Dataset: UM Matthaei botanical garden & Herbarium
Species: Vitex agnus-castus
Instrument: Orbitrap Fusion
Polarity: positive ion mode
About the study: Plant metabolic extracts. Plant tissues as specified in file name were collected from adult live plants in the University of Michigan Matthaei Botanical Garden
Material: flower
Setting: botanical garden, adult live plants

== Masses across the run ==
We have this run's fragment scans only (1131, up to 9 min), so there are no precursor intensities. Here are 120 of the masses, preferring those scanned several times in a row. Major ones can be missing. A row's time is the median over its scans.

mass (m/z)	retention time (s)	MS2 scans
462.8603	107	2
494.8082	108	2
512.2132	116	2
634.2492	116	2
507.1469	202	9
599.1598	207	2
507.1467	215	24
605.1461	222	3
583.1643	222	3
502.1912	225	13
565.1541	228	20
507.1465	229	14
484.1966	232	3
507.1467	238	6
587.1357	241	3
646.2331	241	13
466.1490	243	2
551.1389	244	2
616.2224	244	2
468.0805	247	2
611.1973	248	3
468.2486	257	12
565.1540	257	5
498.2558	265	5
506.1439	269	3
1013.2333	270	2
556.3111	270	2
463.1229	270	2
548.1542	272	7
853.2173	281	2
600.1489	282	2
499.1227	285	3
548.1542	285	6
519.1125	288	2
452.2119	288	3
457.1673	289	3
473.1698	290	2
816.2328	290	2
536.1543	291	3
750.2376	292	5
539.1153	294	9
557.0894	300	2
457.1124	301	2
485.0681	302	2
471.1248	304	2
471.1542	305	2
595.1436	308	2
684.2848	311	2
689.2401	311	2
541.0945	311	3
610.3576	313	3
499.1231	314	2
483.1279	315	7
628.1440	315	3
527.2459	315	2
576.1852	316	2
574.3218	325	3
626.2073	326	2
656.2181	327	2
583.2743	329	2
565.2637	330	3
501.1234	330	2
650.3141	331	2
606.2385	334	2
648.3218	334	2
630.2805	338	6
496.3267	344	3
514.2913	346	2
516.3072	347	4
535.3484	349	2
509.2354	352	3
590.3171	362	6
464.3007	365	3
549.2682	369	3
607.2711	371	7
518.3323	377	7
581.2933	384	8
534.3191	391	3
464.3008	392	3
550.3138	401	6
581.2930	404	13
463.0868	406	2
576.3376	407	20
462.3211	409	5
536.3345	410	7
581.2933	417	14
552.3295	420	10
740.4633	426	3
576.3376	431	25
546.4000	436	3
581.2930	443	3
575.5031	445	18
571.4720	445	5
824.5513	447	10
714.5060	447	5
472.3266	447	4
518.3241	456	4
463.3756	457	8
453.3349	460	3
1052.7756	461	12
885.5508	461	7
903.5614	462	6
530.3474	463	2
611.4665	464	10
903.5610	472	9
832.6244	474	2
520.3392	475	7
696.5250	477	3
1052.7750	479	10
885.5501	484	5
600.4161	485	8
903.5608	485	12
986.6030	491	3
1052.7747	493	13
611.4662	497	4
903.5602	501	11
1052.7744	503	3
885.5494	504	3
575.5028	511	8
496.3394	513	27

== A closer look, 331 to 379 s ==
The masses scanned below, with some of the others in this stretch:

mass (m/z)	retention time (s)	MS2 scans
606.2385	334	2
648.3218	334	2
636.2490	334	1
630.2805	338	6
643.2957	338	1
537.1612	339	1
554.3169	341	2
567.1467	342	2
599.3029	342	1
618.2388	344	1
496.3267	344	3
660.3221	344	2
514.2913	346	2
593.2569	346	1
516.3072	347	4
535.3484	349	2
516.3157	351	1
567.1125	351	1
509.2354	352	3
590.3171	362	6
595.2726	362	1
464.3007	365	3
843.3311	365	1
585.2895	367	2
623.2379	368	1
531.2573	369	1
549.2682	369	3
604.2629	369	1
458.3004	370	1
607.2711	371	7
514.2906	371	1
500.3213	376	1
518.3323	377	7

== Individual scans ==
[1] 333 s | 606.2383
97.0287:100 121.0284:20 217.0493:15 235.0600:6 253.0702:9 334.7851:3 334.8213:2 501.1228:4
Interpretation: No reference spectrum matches. Formula candidates: C26H40NO15+ 0.88. The first would be C26H36O15 as [M+NH4]+. Assuming C26H40NO15+: peaks explained: 253.0702 C12H13O6+, 235.0600 C12H11O5+, 217.0493 C12H9O4+, 121.0284 C7H5O2+, 97.0287 C5H5O2+.

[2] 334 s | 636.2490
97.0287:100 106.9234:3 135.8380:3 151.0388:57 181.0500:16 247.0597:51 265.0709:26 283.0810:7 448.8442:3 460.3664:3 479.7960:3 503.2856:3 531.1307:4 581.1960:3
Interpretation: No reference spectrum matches. Formula candidates: C27H42NO16+ 0.86. The first would be C27H38O16 as [M+NH4]+. Assuming C27H42NO16+: assigned ions: 283.0810 C13H15O7+, 265.0709 C13H13O6+, 247.0597 C13H11O5+, 181.0500 C9H9O4+, 151.0388 C8H7O3+, 97.0287 C5H5O2+.

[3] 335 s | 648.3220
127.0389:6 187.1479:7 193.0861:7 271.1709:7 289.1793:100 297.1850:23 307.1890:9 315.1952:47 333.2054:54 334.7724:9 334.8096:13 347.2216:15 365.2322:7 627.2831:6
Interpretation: Ion C30H50NO14+, likely [M+NH4]+ of C30H46O14; structure open.
Assigned peaks: 127.0389 = C6H7O3+ | 187.1479 = C14H19+ | 193.0861 = C11H13O3+ | 289.1793 = C18H25O3+ | 297.1850 = C20H25O2+ | 307.1890 = C18H27O4+ | 315.1952 = C20H27O3+ | 333.2054 = C20H29O4+ | 347.2216 = C21H31O4+ | 365.2322 = C21H33O5+

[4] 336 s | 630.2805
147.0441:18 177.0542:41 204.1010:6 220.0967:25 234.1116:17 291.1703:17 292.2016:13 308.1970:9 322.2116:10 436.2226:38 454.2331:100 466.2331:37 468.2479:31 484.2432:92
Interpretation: Tentatively COc1cc(C=CC(=O)NCCCN(CCCCNC(=O)C=Cc2ccc(O)cc2)C(=O)C=Cc2ccc(O)c(O)c2)ccc1O or a related isomer (C35H39N3O8, [M+H]+). Class: Cinnamic acids and derivatives.
Assigned peaks: 147.0441 = C9H7O2+ | 177.0542 = C10H9O3+ | 204.1010 = C12H14NO2+ | 220.0967 = C12H14NO3+ | 234.1116 = C13H16NO3+ | 291.1703 = C16H23N2O3+ | 292.2016 = C16H26N3O2+ | 308.1970 = C16H26N3O3+ | 322.2116 = C17H28N3O3+ | 436.2226 = C25H30N3O4+ | 454.2331 = C25H32N3O5+ | 466.2331 = C26H32N3O5+ | 468.2479 = C26H34N3O5+ | 484.2432 = C26H34N3O6+

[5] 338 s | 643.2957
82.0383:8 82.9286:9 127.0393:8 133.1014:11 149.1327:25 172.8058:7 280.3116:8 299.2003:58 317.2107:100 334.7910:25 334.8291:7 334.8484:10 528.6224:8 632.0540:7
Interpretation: Ion formula probably C29H48NaO14+. Another ion of the same compound would help confirm this.
Assigned peaks: 127.0393 = C6H7O3+ | 133.1014 = C10H13+ | 149.1327 = C11H17+ | 299.2003 = C20H27O2+ | 317.2107 = C20H29O3+

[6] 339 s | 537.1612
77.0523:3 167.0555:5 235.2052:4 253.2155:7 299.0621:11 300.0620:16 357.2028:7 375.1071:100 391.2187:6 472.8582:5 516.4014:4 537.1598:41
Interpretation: Ion C25H29O13+, likely [M+H]+ of C25H28O13; structure open. This scan alone may not settle the call.
Assigned peaks: 167.0555 = C5H11O6+ | 299.0621 = C9H15O11+ | 300.0620 = C16H12O6+• | 375.1071 = C19H19O8+ | 537.1598 = C25H29O13+ precursor

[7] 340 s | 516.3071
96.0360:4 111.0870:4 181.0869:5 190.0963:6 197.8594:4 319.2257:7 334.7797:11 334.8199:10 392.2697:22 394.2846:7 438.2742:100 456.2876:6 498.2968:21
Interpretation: Ion formula probably C28H42N3O6+.
Assigned peaks: 181.0869 = C10H13O3+ | 392.2697 = C25H34N3O+ | 394.2846 = C25H36N3O+ | 438.2742 = C26H36N3O3+ (C2H6O3 lost) | 498.2968 = C28H40N3O5+ (H2O lost)

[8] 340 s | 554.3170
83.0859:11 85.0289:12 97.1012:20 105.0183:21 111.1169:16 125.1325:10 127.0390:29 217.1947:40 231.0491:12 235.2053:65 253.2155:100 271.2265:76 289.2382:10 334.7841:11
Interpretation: Ion C25H48NO12+, likely [M+NH4]+ of C25H44O12; structure open.
Assigned peaks: 83.0859 = C6H11+ | 85.0289 = C4H5O2+ | 97.1012 = C7H13+ | 105.0183 = C3H5O4+ | 111.1169 = C8H15+ | 125.1325 = C9H17+ | 127.0390 = C6H7O3+ | 217.1947 = C16H25+ | 231.0491 = C9H11O7+ | 235.2053 = C16H27O+ | 253.2155 = C16H29O2+ | 271.2265 = C16H31O3+ | 289.2382 = C16H33O4+

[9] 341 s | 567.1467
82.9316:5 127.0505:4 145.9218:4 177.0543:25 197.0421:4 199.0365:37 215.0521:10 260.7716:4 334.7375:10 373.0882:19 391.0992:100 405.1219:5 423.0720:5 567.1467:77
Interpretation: Tentatively 3,5-Diferuloylquinic acid, COc1cc(C=CC(=O)OC2CC(O)(C(=O)O)CC(OC(=O)C=Cc3ccc(O)c(OC)c3)C2O)ccc1O or a related isomer (C27H28O12, [M+Na]+). Class: Organooxygen compounds.
Assigned peaks: 177.0543 = C10H9O3+ | 197.0421 = C7H10NaO5+ | 199.0365 = C10H8NaO3+ | 215.0521 = C7H12NaO6+ | 373.0882 = C17H18NaO8+ | 391.0992 = C17H20NaO9+ | 423.0720 = C22H15O9+ | 567.1467 = C27H28NaO12+ precursor

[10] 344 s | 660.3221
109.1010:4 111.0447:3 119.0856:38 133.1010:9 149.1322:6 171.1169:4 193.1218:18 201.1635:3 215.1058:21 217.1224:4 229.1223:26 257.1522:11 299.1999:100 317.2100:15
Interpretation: Ion C31H50NO14+, likely [M+NH4]+ of C31H46O14; structure open.
Assigned peaks: 119.0856 = C9H11+ | 133.1010 = C10H13+ | 149.1322 = C11H17+ | 193.1218 = C12H17O2+ | 215.1058 = C14H15O2+ | 229.1223 = C15H17O2+ | 299.1999 = C20H27O2+ | 317.2100 = C20H29O3+

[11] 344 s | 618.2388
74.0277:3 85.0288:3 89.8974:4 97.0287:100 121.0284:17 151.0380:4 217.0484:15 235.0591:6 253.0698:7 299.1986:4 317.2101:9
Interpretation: Ion C27H40NO15+, likely [M+NH4]+ of C27H36O15; structure open.
Assigned peaks: 97.0287 = C5H5O2+ | 121.0284 = C7H5O2+ | 235.0591 = C12H11O5+ | 253.0698 = C12H13O6+ | 317.2101 = C20H29O3+

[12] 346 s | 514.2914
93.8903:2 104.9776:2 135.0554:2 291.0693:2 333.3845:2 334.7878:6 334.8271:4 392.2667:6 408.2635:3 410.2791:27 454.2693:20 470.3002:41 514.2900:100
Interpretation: Ion formula probably C27H45O7S+. The selected precursor is its M+1 isotope peak.

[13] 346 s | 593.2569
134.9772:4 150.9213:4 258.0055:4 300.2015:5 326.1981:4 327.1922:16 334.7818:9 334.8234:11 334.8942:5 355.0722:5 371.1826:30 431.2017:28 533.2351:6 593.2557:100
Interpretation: Ion formula C28H42NaO12+; adduct and structure open.

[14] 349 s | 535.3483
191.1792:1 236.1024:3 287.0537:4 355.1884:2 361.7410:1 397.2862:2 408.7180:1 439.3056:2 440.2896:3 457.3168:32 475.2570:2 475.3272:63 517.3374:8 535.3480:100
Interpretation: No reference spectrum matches. Formula candidates: C28H47N4O6+ 0.53. The first would be C28H46N4O6 as [M+H]+. Assuming C28H47N4O6+: assigned product ions: 517.3374 C28H45N4O5+, 475.3272 C26H43N4O4+, 457.3168 C26H41N4O3+, 440.2896 C26H38N3O3+, 236.1024 C11H14N3O3+. Mass differences fit H2O to 517.3374, C2H4O2 to 475.3272.

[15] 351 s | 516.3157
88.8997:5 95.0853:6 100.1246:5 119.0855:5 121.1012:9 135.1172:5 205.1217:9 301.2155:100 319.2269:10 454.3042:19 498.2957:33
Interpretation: Ion formula probably C26H46NO9+. Much of the strong signal is not assigned to this ion.

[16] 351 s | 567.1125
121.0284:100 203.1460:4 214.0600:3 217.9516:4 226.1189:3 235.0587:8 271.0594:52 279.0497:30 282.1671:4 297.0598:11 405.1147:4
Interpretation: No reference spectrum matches. Formula candidates: C23H28NaO13S+ 0.37.

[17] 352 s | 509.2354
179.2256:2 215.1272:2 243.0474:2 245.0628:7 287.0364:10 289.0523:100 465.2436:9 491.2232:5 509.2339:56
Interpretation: Ion C24H38NaO10+, likely [M+Na]+ of C24H38O10; structure open.
Assigned peaks: 245.0628 = C8H14NaO7+ | 287.0364 = C9H12NaO9+ | 289.0523 = C9H14NaO9+ | 491.2232 = C24H36NaO9+ (H2O lost) | 509.2339 = C24H38NaO10+ precursor

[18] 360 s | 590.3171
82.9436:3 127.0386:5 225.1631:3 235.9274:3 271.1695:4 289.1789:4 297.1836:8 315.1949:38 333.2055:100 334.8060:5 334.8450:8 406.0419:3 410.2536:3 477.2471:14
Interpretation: Ion C28H48NO12+, likely [M+NH4]+ of C28H44O12; structure open.
Assigned peaks: 127.0386 = C6H7O3+ | 289.1789 = C18H25O3+ | 297.1836 = C20H25O2+ | 315.1949 = C20H27O3+ | 333.2055 = C20H29O4+ | 477.2471 = C26H37O8+

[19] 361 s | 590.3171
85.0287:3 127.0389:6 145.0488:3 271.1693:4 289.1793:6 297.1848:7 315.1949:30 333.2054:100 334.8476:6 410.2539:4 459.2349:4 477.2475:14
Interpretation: Ion C28H48NO12+, likely [M+NH4]+ of C28H44O12; structure open.
Assigned peaks: 127.0389 = C6H7O3+ | 271.1693 = C18H23O2+ | 289.1793 = C18H25O3+ | 297.1848 = C20H25O2+ | 315.1949 = C20H27O3+ | 333.2054 = C20H29O4+ | 410.2539 = C22H36NO6+ | 477.2475 = C26H37O8+

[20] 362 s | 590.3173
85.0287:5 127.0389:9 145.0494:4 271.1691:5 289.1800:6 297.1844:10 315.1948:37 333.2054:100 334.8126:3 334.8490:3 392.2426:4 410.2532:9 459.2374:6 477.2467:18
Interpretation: Ion C28H48NO12+, likely [M+NH4]+ of C28H44O12; structure open.
Assigned peaks: 85.0287 = C4H5O2+ | 127.0389 = C6H7O3+ | 271.1691 = C18H23O2+ | 289.1800 = C18H25O3+ | 297.1844 = C20H25O2+ | 315.1948 = C20H27O3+ | 333.2054 = C20H29O4+ | 410.2532 = C22H36NO6+ | 459.2374 = C26H35O7+ | 477.2467 = C26H37O8+

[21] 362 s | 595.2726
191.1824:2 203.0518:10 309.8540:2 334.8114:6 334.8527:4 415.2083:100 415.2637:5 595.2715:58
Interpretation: Appears at about the same time as scan 18, and the two masses fit one molecule, C28H44O12, as [M+NH4]+ there and [M+Na]+ here. So this ion is probably C28H44NaO12+.
Assigned peaks: 203.0518 = C6H12NaO6+ | 415.2083 = C22H32NaO6+ | 595.2715 = C28H44NaO12+ precursor
Chance of each structure for C28H44O12 [M+Na]+: Picrasinoside G, COC1=CC(C)C2CC3OC(OC4OC(CO)C(O)C(O)C4O)CC4C(C)(O)C(OC)C(O)C(C2(C)C1=O)C34C (11%) | not listed (89%)

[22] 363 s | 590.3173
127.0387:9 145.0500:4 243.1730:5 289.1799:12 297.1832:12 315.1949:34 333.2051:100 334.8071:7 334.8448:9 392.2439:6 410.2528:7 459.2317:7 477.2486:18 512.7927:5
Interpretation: Ion C28H48NO12+, likely [M+NH4]+ of C28H44O12; structure open.
Assigned peaks: 127.0387 = C6H7O3+ | 289.1799 = C18H25O3+ | 315.1949 = C20H27O3+ | 333.2051 = C20H29O4+ | 392.2439 = C22H34NO5+ | 410.2528 = C22H36NO6+ | 477.2486 = C26H37O8+

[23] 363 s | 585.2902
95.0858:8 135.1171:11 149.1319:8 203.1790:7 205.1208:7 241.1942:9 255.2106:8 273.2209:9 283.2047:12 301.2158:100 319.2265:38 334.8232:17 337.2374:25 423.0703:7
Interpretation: Ion C29H45O12+, likely [M+H]+ of C29H44O12; structure open.
Assigned peaks: 95.0858 = C7H11+ | 135.1171 = C10H15+ | 149.1319 = C11H17+ | 203.1790 = C15H23+ | 241.1942 = C18H25+ | 255.2106 = C19H27+ | 273.2209 = C19H29O+ | 283.2047 = C20H27O+ | 301.2158 = C20H29O2+ | 319.2265 = C20H31O3+ | 337.2374 = C20H33O4+

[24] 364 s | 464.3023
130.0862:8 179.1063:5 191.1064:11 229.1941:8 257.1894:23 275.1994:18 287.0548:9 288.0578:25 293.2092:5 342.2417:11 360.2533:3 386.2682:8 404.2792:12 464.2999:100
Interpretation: Ion formula probably C26H42NO6+.
Assigned peaks: 130.0862 = C6H12NO2+ | 179.1063 = C11H15O2+ | 191.1064 = C12H15O2+ | 229.1941 = C17H25+ | 257.1894 = C18H25O+ | 275.1994 = C18H27O2+ | 342.2417 = C22H32NO2+ | 360.2533 = C22H34NO3+ | 386.2682 = C24H36NO3+ (C2H6O3 lost) | 404.2792 = C24H38NO4+ (C2H4O2 lost) | 464.2999 = C26H42NO6+ precursor

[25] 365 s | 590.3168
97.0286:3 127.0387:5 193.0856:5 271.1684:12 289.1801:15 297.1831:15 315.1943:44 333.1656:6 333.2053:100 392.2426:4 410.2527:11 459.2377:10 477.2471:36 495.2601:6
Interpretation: Ion C28H48NO12+, likely [M+NH4]+ of C28H44O12; structure open.
Assigned peaks: 127.0387 = C6H7O3+ | 193.0856 = C11H13O3+ | 271.1684 = C18H23O2+ | 289.1801 = C18H25O3+ | 315.1943 = C20H27O3+ | 333.2053 = C20H29O4+ | 392.2426 = C22H34NO5+ | 410.2527 = C22H36NO6+ | 459.2377 = C26H35O7+ | 477.2471 = C26H37O8+ | 495.2601 = C26H39O9+

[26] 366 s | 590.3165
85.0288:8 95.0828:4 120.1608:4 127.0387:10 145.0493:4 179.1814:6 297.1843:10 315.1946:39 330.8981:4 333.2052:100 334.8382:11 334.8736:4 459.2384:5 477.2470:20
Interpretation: Ion C28H48NO12+, likely [M+NH4]+ of C28H44O12; structure open.
Assigned peaks: 85.0288 = C4H5O2+ | 127.0387 = C6H7O3+ | 145.0493 = C6H9O4+ | 297.1843 = C20H25O2+ | 315.1946 = C20H27O3+ | 333.2052 = C20H29O4+ | 459.2384 = C26H35O7+ | 477.2470 = C26H37O8+

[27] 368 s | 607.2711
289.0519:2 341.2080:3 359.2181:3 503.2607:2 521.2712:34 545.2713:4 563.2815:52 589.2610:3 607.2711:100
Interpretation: Elutes with scan 23, and together they fit one molecule, C29H44O12, as [M+H]+ there and [M+Na]+ here. So this ion is probably C29H44NaO12+.
Assigned peaks: 341.2080 = C20H30NaO3+ | 359.2181 = C20H32NaO4+ | 521.2712 = C26H42NaO9+ (C3H2O3 lost) | 545.2713 = C28H42NaO9+ (CH2O3 lost) | 563.2815 = C28H44NaO10+ (CO2 lost) | 589.2610 = C29H42NaO11+ (H2O lost) | 607.2711 = C29H44NaO12+ precursor

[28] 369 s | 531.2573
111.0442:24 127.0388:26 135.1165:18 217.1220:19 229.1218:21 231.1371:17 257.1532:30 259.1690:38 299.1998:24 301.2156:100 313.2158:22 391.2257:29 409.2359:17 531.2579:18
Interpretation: Ion formula probably C29H39O9+.
Assigned peaks: 111.0442 = C6H7O2+ | 127.0388 = C6H7O3+ | 135.1165 = C10H15+ | 217.1220 = C14H17O2+ | 229.1218 = C15H17O2+ | 231.1371 = C15H19O2+ | 257.1532 = C17H21O2+ | 259.1690 = C17H23O2+ | 299.1998 = C20H27O2+ | 301.2156 = C20H29O2+ | 313.2158 = C21H29O2+ | 391.2257 = C26H31O3+ | 409.2359 = C26H33O4+ | 531.2579 = C29H39O9+ precursor

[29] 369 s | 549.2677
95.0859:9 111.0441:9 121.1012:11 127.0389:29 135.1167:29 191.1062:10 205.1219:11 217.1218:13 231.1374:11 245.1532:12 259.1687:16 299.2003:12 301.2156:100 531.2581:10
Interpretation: Ion formula C29H41O10+; adduct and structure open.
Assigned peaks: 95.0859 = C7H11+ | 111.0441 = C6H7O2+ | 121.1012 = C9H13+ | 127.0389 = C6H7O3+ | 135.1167 = C10H15+ | 191.1062 = C12H15O2+ | 205.1219 = C13H17O2+ | 217.1218 = C14H17O2+ | 231.1374 = C15H19O2+ | 245.1532 = C16H21O2+ | 259.1687 = C17H23O2+ | 299.2003 = C20H27O2+ | 301.2156 = C20H29O2+ | 531.2581 = C29H39O9+ (H2O lost)

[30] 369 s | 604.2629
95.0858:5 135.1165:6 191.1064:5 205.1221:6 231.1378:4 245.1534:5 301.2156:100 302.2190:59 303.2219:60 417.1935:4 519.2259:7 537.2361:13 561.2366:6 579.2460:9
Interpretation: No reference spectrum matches. No formula scored well. Low-mass fragments fit 135.1165 C10H15+, 95.0858 C7H11+.

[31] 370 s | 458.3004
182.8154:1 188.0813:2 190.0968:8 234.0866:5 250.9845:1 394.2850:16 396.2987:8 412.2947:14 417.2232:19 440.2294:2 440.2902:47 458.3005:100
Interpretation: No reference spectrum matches. No formula scored well. Mass differences fit H2O to 440.2902, CH2O2 to 412.2947, CH2O2 + H2O to 394.2850.

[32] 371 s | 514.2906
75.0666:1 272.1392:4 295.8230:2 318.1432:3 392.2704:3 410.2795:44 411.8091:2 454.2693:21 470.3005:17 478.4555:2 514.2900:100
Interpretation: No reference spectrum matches. Formula candidates: C24H46NNaO7P+ 0.30. Mass differences fit CO2 to 470.3005, C2H4O2 to 454.2693.

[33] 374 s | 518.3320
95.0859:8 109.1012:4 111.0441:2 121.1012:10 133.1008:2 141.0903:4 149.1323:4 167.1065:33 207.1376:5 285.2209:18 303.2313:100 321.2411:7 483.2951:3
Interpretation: Ion C26H48NO9+, likely [M+NH4]+ of C26H44O9; structure open. Much of the strong signal is not assigned to this ion.

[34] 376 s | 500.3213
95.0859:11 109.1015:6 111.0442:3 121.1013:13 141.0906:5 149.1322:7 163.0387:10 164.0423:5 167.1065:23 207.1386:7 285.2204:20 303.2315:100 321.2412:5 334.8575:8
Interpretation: Ion formula probably C26H46NO8+.
Assigned peaks: 95.0859 = C7H11+ | 109.1015 = C8H13+ | 121.1013 = C9H13+ | 141.0906 = C8H13O2+ | 149.1322 = C11H17+ | 163.0387 = C9H7O3+ | 167.1065 = C10H15O2+ | 207.1386 = C13H19O2+ | 303.2315 = C20H31O2+ | 321.2412 = C20H33O3+
Chance of each structure for C26H42O8 [M+NH4]+: CC1(C)CC(=O)CC2(C)C3CCC(C)(C(O)COC4OC(CO)C(O)C(O)C4O)C=C3CCC12 (12%) | not listed (88%)

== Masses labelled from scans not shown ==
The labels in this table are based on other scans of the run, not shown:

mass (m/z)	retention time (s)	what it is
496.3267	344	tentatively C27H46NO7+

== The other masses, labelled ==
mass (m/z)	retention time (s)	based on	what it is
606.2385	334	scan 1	unknown
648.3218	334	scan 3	probably C30H46O14 [M+NH4]+
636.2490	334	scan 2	unknown
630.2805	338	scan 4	tentatively COc1cc(C=CC(=O)NCCCN(CCCCNC(=O)C=Cc2ccc(O)cc2)C(=O)C=Cc2ccc(O)c(O)c2)ccc1O or an isomer, C35H39N3O8 [M+H]+
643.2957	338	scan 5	tentatively C29H48NaO14+
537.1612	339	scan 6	probably C25H28O13 [M+H]+
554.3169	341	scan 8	probably C25H44O12 [M+NH4]+
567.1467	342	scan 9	tentatively 3,5-Diferuloylquinic acid or an isomer, C27H28O12 [M+Na]+
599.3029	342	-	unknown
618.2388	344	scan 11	probably C27H36O15 [M+NH4]+
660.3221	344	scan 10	probably C31H46O14 [M+NH4]+
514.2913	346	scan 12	perhaps an isotope peak of C27H45O7S+
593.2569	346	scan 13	probably C28H42NaO12+
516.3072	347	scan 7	tentatively C28H42N3O6+
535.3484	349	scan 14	unknown
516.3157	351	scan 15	tentatively C26H46NO9+ (the spectrum may be mixed)
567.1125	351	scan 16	unknown
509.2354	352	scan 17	probably C24H38O10 [M+Na]+
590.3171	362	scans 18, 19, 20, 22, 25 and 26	probably C28H44O12 [M+NH4]+
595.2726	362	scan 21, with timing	probably [M+Na]+ of the molecule that gives 590.3171 (C28H44O12)
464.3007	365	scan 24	tentatively C26H42NO6+
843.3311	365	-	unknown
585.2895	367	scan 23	probably C29H44O12 [M+H]+
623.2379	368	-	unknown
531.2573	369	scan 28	tentatively C29H39O9+
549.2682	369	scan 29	C29H41O10+
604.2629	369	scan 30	unknown
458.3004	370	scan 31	unknown
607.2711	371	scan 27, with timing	probably [M+Na]+ of the molecule that gives 585.2895 (C29H44O12)
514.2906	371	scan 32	unknown
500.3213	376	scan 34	tentatively C26H46NO8+
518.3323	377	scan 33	probably C26H44O9 [M+NH4]+ (the spectrum may be mixed)

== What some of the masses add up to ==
- At 362 s, 2 masses probably come from one molecule, C28H44O12: 590.3171 [M+NH4]+ and 595.2726 [M+Na]+.
- At 367 s, 2 masses probably come from one molecule, C29H44O12: 585.2895 [M+H]+ and 607.2711 [M+Na]+.